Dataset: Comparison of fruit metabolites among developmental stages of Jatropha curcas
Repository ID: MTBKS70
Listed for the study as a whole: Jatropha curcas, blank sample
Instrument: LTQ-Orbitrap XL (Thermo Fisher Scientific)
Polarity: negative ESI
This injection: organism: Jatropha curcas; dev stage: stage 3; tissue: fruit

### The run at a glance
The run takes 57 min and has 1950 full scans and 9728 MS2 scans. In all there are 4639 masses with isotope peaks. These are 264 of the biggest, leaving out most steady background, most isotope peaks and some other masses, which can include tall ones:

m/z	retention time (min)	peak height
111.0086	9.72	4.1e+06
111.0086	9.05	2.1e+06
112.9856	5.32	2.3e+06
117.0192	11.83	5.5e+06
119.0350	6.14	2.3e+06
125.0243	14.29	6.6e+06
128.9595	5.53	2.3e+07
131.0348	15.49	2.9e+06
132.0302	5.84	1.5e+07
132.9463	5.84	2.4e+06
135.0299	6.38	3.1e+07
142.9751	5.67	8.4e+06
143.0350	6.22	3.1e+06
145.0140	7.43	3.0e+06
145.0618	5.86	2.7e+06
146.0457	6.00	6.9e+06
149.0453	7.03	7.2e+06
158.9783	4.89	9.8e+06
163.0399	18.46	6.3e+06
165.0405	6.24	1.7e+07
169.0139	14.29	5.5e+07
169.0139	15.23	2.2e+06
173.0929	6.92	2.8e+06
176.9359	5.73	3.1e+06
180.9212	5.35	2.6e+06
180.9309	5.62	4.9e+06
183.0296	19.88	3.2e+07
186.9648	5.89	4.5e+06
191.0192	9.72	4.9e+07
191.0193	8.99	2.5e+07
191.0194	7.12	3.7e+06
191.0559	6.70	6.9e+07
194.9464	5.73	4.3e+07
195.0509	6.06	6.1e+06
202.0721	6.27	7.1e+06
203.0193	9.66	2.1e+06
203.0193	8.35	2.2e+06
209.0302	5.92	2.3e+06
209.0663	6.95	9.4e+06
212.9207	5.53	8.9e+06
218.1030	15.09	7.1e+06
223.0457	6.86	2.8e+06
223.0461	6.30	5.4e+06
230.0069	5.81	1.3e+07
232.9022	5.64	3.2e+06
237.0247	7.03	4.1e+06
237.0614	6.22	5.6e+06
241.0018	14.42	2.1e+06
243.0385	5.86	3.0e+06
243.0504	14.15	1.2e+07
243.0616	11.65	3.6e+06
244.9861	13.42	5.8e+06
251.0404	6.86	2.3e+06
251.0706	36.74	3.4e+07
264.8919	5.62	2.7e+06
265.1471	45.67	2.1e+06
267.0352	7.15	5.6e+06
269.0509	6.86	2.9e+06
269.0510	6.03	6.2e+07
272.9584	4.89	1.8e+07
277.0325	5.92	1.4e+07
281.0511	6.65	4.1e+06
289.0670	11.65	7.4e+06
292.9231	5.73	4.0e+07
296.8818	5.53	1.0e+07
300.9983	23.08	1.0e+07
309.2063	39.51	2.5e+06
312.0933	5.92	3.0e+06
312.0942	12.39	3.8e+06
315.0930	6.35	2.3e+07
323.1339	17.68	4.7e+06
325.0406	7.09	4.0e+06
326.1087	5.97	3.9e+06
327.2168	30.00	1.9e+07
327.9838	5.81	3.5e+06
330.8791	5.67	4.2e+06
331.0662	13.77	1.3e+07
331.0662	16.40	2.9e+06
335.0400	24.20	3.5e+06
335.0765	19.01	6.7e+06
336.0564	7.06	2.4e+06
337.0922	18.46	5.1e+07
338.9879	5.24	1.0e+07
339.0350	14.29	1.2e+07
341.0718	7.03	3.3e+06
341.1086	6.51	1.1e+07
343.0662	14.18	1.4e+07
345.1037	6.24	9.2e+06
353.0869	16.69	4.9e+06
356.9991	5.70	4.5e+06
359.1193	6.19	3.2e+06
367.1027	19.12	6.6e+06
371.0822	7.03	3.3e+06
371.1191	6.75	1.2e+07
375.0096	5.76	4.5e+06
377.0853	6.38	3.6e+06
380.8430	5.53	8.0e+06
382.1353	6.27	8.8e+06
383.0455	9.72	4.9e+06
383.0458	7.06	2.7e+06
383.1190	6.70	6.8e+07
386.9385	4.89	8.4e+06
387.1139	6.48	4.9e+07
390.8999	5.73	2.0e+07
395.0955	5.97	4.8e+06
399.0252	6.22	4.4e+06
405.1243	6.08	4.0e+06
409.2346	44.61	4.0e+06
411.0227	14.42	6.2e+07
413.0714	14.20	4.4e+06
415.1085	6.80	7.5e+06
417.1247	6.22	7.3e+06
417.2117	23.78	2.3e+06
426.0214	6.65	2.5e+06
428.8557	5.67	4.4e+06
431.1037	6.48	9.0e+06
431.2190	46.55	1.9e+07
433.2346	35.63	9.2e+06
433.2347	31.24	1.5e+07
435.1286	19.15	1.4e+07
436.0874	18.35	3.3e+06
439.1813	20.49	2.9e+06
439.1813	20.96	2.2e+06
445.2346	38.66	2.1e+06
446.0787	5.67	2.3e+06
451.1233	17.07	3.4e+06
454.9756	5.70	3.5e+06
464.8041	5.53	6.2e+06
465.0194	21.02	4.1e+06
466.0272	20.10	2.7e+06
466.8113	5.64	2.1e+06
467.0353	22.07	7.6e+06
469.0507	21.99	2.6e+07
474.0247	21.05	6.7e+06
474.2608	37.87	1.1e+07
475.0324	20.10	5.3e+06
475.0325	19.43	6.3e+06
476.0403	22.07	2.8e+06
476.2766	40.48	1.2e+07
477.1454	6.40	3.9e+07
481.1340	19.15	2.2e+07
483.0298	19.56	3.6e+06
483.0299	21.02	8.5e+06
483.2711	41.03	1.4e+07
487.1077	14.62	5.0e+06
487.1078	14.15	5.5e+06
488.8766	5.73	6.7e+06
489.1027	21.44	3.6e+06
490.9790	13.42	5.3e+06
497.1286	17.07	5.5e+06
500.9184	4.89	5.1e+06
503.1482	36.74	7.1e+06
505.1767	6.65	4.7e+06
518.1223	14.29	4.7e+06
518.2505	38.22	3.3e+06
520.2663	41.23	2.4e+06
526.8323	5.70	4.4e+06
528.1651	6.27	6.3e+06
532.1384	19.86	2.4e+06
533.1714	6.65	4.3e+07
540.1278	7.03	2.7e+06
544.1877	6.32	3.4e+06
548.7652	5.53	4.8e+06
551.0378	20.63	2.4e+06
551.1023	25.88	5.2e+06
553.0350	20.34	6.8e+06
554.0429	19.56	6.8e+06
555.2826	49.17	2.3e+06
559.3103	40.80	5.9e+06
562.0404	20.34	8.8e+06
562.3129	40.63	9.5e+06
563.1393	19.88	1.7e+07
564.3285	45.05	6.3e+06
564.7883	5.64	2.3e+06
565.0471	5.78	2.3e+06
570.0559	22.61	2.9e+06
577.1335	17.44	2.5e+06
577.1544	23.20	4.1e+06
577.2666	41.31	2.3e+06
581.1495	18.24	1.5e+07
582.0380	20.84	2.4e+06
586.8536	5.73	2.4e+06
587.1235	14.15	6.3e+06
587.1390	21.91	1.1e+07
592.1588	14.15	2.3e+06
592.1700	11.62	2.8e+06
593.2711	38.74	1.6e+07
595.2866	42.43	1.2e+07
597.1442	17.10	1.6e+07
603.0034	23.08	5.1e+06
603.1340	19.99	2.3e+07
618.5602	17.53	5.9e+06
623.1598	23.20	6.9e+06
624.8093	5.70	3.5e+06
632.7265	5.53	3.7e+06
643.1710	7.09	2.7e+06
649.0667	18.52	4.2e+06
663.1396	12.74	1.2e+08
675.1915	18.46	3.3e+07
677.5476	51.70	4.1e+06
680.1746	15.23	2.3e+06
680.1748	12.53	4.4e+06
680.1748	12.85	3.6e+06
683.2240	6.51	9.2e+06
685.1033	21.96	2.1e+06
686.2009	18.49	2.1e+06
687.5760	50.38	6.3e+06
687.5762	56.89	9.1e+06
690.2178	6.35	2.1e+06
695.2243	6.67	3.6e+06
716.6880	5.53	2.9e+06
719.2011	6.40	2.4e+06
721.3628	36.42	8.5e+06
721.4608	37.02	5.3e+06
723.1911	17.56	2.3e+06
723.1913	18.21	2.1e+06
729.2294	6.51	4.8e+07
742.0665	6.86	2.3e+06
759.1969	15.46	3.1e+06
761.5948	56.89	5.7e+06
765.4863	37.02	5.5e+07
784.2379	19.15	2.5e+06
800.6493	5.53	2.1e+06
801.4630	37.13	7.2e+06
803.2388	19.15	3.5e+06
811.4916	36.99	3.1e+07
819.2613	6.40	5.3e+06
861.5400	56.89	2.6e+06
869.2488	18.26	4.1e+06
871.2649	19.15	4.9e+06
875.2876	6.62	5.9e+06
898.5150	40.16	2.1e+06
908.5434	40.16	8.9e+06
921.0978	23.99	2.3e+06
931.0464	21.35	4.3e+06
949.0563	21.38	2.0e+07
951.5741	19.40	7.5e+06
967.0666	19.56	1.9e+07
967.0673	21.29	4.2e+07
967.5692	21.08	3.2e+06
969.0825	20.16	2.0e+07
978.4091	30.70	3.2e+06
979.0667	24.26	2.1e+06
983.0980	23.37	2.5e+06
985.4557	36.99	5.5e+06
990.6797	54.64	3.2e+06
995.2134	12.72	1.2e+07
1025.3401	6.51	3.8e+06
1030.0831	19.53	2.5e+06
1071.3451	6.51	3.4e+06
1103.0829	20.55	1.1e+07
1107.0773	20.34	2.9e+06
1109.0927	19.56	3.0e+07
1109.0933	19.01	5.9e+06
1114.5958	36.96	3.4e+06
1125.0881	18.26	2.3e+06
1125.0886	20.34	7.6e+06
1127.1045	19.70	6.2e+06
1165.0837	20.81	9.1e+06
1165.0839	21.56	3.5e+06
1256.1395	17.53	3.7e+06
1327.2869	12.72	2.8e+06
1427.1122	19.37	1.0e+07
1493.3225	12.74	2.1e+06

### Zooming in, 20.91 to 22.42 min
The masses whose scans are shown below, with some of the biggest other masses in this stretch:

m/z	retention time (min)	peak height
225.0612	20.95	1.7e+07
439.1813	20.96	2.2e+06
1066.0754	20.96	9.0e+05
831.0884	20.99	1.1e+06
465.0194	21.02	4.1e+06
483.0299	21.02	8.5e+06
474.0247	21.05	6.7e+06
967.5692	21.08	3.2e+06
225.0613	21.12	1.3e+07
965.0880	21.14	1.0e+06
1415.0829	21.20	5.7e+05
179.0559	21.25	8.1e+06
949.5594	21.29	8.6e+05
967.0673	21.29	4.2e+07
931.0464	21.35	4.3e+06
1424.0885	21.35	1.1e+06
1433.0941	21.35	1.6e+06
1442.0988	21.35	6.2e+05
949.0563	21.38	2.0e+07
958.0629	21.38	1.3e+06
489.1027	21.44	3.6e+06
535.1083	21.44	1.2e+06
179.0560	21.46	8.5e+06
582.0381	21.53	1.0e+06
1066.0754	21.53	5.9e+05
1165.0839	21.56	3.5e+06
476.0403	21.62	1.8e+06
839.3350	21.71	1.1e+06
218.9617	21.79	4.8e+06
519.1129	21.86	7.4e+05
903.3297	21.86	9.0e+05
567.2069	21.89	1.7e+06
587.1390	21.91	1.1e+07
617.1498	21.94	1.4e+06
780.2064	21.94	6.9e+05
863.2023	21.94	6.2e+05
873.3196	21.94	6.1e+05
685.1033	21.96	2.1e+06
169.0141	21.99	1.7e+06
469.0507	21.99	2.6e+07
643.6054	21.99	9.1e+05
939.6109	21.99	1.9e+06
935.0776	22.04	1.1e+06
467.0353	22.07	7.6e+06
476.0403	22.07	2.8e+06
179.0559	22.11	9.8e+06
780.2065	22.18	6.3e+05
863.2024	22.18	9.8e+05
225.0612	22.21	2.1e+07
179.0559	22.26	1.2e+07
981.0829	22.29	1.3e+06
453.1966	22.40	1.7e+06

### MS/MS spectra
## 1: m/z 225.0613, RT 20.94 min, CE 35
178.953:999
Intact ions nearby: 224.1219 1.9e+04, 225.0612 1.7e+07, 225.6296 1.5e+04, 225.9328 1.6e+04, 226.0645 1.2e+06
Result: Tentative composition C7H13O8-. Much of the strong signal is not assigned to this ion.

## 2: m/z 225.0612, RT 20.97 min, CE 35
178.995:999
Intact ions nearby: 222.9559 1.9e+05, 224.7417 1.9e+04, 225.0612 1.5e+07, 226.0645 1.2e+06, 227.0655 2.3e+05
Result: Tentative composition C7H13O8-. This ion alone may not settle the call. Much of the strong signal is not assigned to this ion.

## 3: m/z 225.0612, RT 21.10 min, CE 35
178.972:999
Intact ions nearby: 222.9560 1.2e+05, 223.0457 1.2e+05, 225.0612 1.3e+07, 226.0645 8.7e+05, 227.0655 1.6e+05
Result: Tentative composition C7H13O8-. Much of the strong signal is not assigned to this ion.

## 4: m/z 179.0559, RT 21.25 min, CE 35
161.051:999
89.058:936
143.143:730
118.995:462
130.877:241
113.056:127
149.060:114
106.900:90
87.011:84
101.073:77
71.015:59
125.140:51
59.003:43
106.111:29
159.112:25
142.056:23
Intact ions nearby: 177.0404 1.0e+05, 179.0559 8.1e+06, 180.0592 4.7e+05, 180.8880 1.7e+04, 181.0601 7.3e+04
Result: Tentative composition C6H11O6-. This ion alone may not settle the call. Much of the strong signal is not assigned to this ion.

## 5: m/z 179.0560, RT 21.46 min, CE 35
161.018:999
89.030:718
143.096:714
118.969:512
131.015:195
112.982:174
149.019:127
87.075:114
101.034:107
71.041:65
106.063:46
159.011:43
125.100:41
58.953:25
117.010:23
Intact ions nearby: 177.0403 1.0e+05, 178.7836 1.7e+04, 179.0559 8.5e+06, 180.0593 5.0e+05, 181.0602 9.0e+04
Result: Tentative composition C6H11O6-. This ion alone may not settle the call. Much of the strong signal is not assigned to this ion.

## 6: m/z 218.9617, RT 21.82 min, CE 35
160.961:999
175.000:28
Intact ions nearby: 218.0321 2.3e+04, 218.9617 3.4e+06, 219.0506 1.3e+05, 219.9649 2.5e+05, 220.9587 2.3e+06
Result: The ion is C8H5Cl2O3-. Much of the strong signal is not assigned to this ion.

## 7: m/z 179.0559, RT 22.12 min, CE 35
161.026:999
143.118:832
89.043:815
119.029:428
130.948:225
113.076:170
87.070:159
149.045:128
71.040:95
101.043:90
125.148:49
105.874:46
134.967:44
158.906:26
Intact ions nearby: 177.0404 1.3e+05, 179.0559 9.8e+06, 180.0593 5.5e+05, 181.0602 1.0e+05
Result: Tentative composition C6H11O6-. This ion alone may not settle the call. Much of the strong signal is not assigned to this ion.

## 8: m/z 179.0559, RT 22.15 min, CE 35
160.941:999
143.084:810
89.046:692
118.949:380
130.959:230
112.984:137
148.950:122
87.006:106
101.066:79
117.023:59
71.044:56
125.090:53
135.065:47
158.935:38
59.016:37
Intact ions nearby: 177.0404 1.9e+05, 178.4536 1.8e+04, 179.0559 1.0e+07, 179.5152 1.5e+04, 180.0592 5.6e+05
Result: Tentative composition C6H11O6-. This ion alone may not settle the call. Much of the strong signal is not assigned to this ion.

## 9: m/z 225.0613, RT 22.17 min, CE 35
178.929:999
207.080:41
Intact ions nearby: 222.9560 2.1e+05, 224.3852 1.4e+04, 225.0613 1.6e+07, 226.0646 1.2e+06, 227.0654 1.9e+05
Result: Tentative composition C7H13O8-. This scan alone may not settle the call. Much of the strong signal is not assigned to this ion.

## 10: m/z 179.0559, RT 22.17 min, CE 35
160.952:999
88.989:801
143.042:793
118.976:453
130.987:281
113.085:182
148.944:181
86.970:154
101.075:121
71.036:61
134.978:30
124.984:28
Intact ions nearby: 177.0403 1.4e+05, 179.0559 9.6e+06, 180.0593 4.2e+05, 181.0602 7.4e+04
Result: Tentative composition C6H11O6-. This ion alone may not settle the call. Much of the strong signal is not assigned to this ion.

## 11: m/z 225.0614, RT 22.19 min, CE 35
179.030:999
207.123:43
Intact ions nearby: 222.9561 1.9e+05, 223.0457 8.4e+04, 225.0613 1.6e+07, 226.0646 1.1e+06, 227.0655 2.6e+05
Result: Tentative composition C7H13O8-. This scan alone may not settle the call. Much of the strong signal is not assigned to this ion.

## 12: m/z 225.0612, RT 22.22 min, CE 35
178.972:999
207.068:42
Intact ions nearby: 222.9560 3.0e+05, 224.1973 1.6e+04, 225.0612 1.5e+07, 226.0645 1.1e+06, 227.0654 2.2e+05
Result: Tentative composition C7H13O8-. This scan alone may not settle the call. Much of the strong signal is not assigned to this ion.

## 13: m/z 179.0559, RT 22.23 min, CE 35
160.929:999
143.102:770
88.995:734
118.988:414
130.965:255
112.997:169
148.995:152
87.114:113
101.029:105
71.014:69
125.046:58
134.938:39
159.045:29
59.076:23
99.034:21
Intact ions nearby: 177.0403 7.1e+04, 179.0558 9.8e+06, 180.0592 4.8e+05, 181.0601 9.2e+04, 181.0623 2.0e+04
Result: Tentative composition C6H11O6-. This ion alone may not settle the call. Much of the strong signal is not assigned to this ion.

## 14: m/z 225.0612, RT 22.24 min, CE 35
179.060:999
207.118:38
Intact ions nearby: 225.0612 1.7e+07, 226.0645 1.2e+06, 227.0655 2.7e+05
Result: Tentative composition C7H13O8-. This scan alone may not settle the call. Much of the strong signal is not assigned to this ion.

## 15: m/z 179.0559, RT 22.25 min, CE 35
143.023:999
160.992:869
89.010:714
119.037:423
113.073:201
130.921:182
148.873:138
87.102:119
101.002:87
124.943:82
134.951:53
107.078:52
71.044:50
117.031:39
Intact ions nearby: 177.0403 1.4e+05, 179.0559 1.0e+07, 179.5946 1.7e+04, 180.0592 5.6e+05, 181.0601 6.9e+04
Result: Tentative composition C6H11O6-. This ion alone may not settle the call. Much of the strong signal is not assigned to this ion.

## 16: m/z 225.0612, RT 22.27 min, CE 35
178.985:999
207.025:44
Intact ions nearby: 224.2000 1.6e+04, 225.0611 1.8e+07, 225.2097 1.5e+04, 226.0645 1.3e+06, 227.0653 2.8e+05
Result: Tentative composition C7H13O8-. This scan alone may not settle the call. Much of the strong signal is not assigned to this ion.

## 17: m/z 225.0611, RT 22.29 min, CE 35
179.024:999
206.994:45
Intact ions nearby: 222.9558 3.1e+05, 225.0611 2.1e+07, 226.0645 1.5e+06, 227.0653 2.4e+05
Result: Tentative composition C7H13O8-. This scan alone may not settle the call. Much of the strong signal is not assigned to this ion.

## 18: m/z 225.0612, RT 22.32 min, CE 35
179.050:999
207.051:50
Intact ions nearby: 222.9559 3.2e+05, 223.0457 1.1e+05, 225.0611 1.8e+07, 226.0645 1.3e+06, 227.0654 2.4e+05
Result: Tentative composition C7H13O8-. This scan alone may not settle the call. Much of the strong signal is not assigned to this ion.

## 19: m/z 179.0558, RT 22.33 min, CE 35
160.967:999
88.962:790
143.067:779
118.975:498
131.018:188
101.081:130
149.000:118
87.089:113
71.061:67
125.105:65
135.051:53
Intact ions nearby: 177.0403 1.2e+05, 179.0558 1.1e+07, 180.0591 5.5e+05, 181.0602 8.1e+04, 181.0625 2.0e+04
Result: Tentative composition C6H11O6-. This ion alone may not settle the call. Much of the strong signal is not assigned to this ion.

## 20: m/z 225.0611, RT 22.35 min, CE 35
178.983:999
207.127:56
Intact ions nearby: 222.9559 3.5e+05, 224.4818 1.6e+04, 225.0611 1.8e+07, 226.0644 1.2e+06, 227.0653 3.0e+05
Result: Tentative composition C7H13O8-. Much of the strong signal is not assigned to this ion.

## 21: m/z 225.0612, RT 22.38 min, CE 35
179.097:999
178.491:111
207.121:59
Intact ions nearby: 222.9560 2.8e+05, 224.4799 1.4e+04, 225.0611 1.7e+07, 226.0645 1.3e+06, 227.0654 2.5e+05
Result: Tentative composition C7H13O8-. This scan alone may not settle the call. Much of the strong signal is not assigned to this ion.

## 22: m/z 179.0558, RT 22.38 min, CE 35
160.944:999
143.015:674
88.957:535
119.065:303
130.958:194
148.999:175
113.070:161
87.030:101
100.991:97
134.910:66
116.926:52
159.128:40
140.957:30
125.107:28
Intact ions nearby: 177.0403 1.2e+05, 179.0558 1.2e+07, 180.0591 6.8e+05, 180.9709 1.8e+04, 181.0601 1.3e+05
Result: Tentative composition C6H11O6-. This ion alone may not settle the call. Much of the strong signal is not assigned to this ion.

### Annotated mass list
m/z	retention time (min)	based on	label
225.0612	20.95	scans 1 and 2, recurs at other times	tentatively C7H13O8- (the spectrum may be mixed) (perhaps background, or a peak's tail)
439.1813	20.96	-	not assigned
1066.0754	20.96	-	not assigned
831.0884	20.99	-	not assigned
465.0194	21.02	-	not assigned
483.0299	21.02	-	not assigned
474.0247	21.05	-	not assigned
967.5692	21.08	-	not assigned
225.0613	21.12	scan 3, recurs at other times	tentatively C7H13O8- (the spectrum may be mixed) (perhaps background, or a peak's tail)
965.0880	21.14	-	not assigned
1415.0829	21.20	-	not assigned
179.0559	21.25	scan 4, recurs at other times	tentatively C6H11O6- (the spectrum may be mixed) (perhaps background, or a peak's tail)
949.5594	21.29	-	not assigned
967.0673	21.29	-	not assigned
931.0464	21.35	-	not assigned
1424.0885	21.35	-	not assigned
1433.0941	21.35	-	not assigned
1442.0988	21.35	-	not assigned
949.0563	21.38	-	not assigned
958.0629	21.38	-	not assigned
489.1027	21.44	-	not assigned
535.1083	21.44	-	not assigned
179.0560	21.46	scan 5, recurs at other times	tentatively C6H11O6- (the spectrum may be mixed) (perhaps background, or a peak's tail)
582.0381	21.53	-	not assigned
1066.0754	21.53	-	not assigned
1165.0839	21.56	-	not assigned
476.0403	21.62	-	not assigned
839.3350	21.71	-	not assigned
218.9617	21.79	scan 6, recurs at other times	probably C8H5Cl2O3- (the spectrum may be mixed) (perhaps background, or a peak's tail)
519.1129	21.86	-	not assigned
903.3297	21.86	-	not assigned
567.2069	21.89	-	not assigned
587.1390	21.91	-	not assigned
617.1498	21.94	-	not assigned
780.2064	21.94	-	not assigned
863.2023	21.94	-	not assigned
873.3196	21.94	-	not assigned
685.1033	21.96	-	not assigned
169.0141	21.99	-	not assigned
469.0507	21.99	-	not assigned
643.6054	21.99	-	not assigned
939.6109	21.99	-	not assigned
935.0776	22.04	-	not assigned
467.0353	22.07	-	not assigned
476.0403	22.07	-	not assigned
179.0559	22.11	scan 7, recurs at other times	tentatively C6H11O6- (the spectrum may be mixed) (perhaps background, or a peak's tail)
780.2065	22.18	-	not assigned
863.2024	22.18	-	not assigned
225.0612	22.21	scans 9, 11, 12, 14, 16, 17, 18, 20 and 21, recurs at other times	tentatively C7H13O8- (the spectrum may be mixed) (perhaps background, or a peak's tail)
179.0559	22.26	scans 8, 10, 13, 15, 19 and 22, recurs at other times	tentatively C6H11O6- (the spectrum may be mixed) (perhaps background, or a peak's tail)
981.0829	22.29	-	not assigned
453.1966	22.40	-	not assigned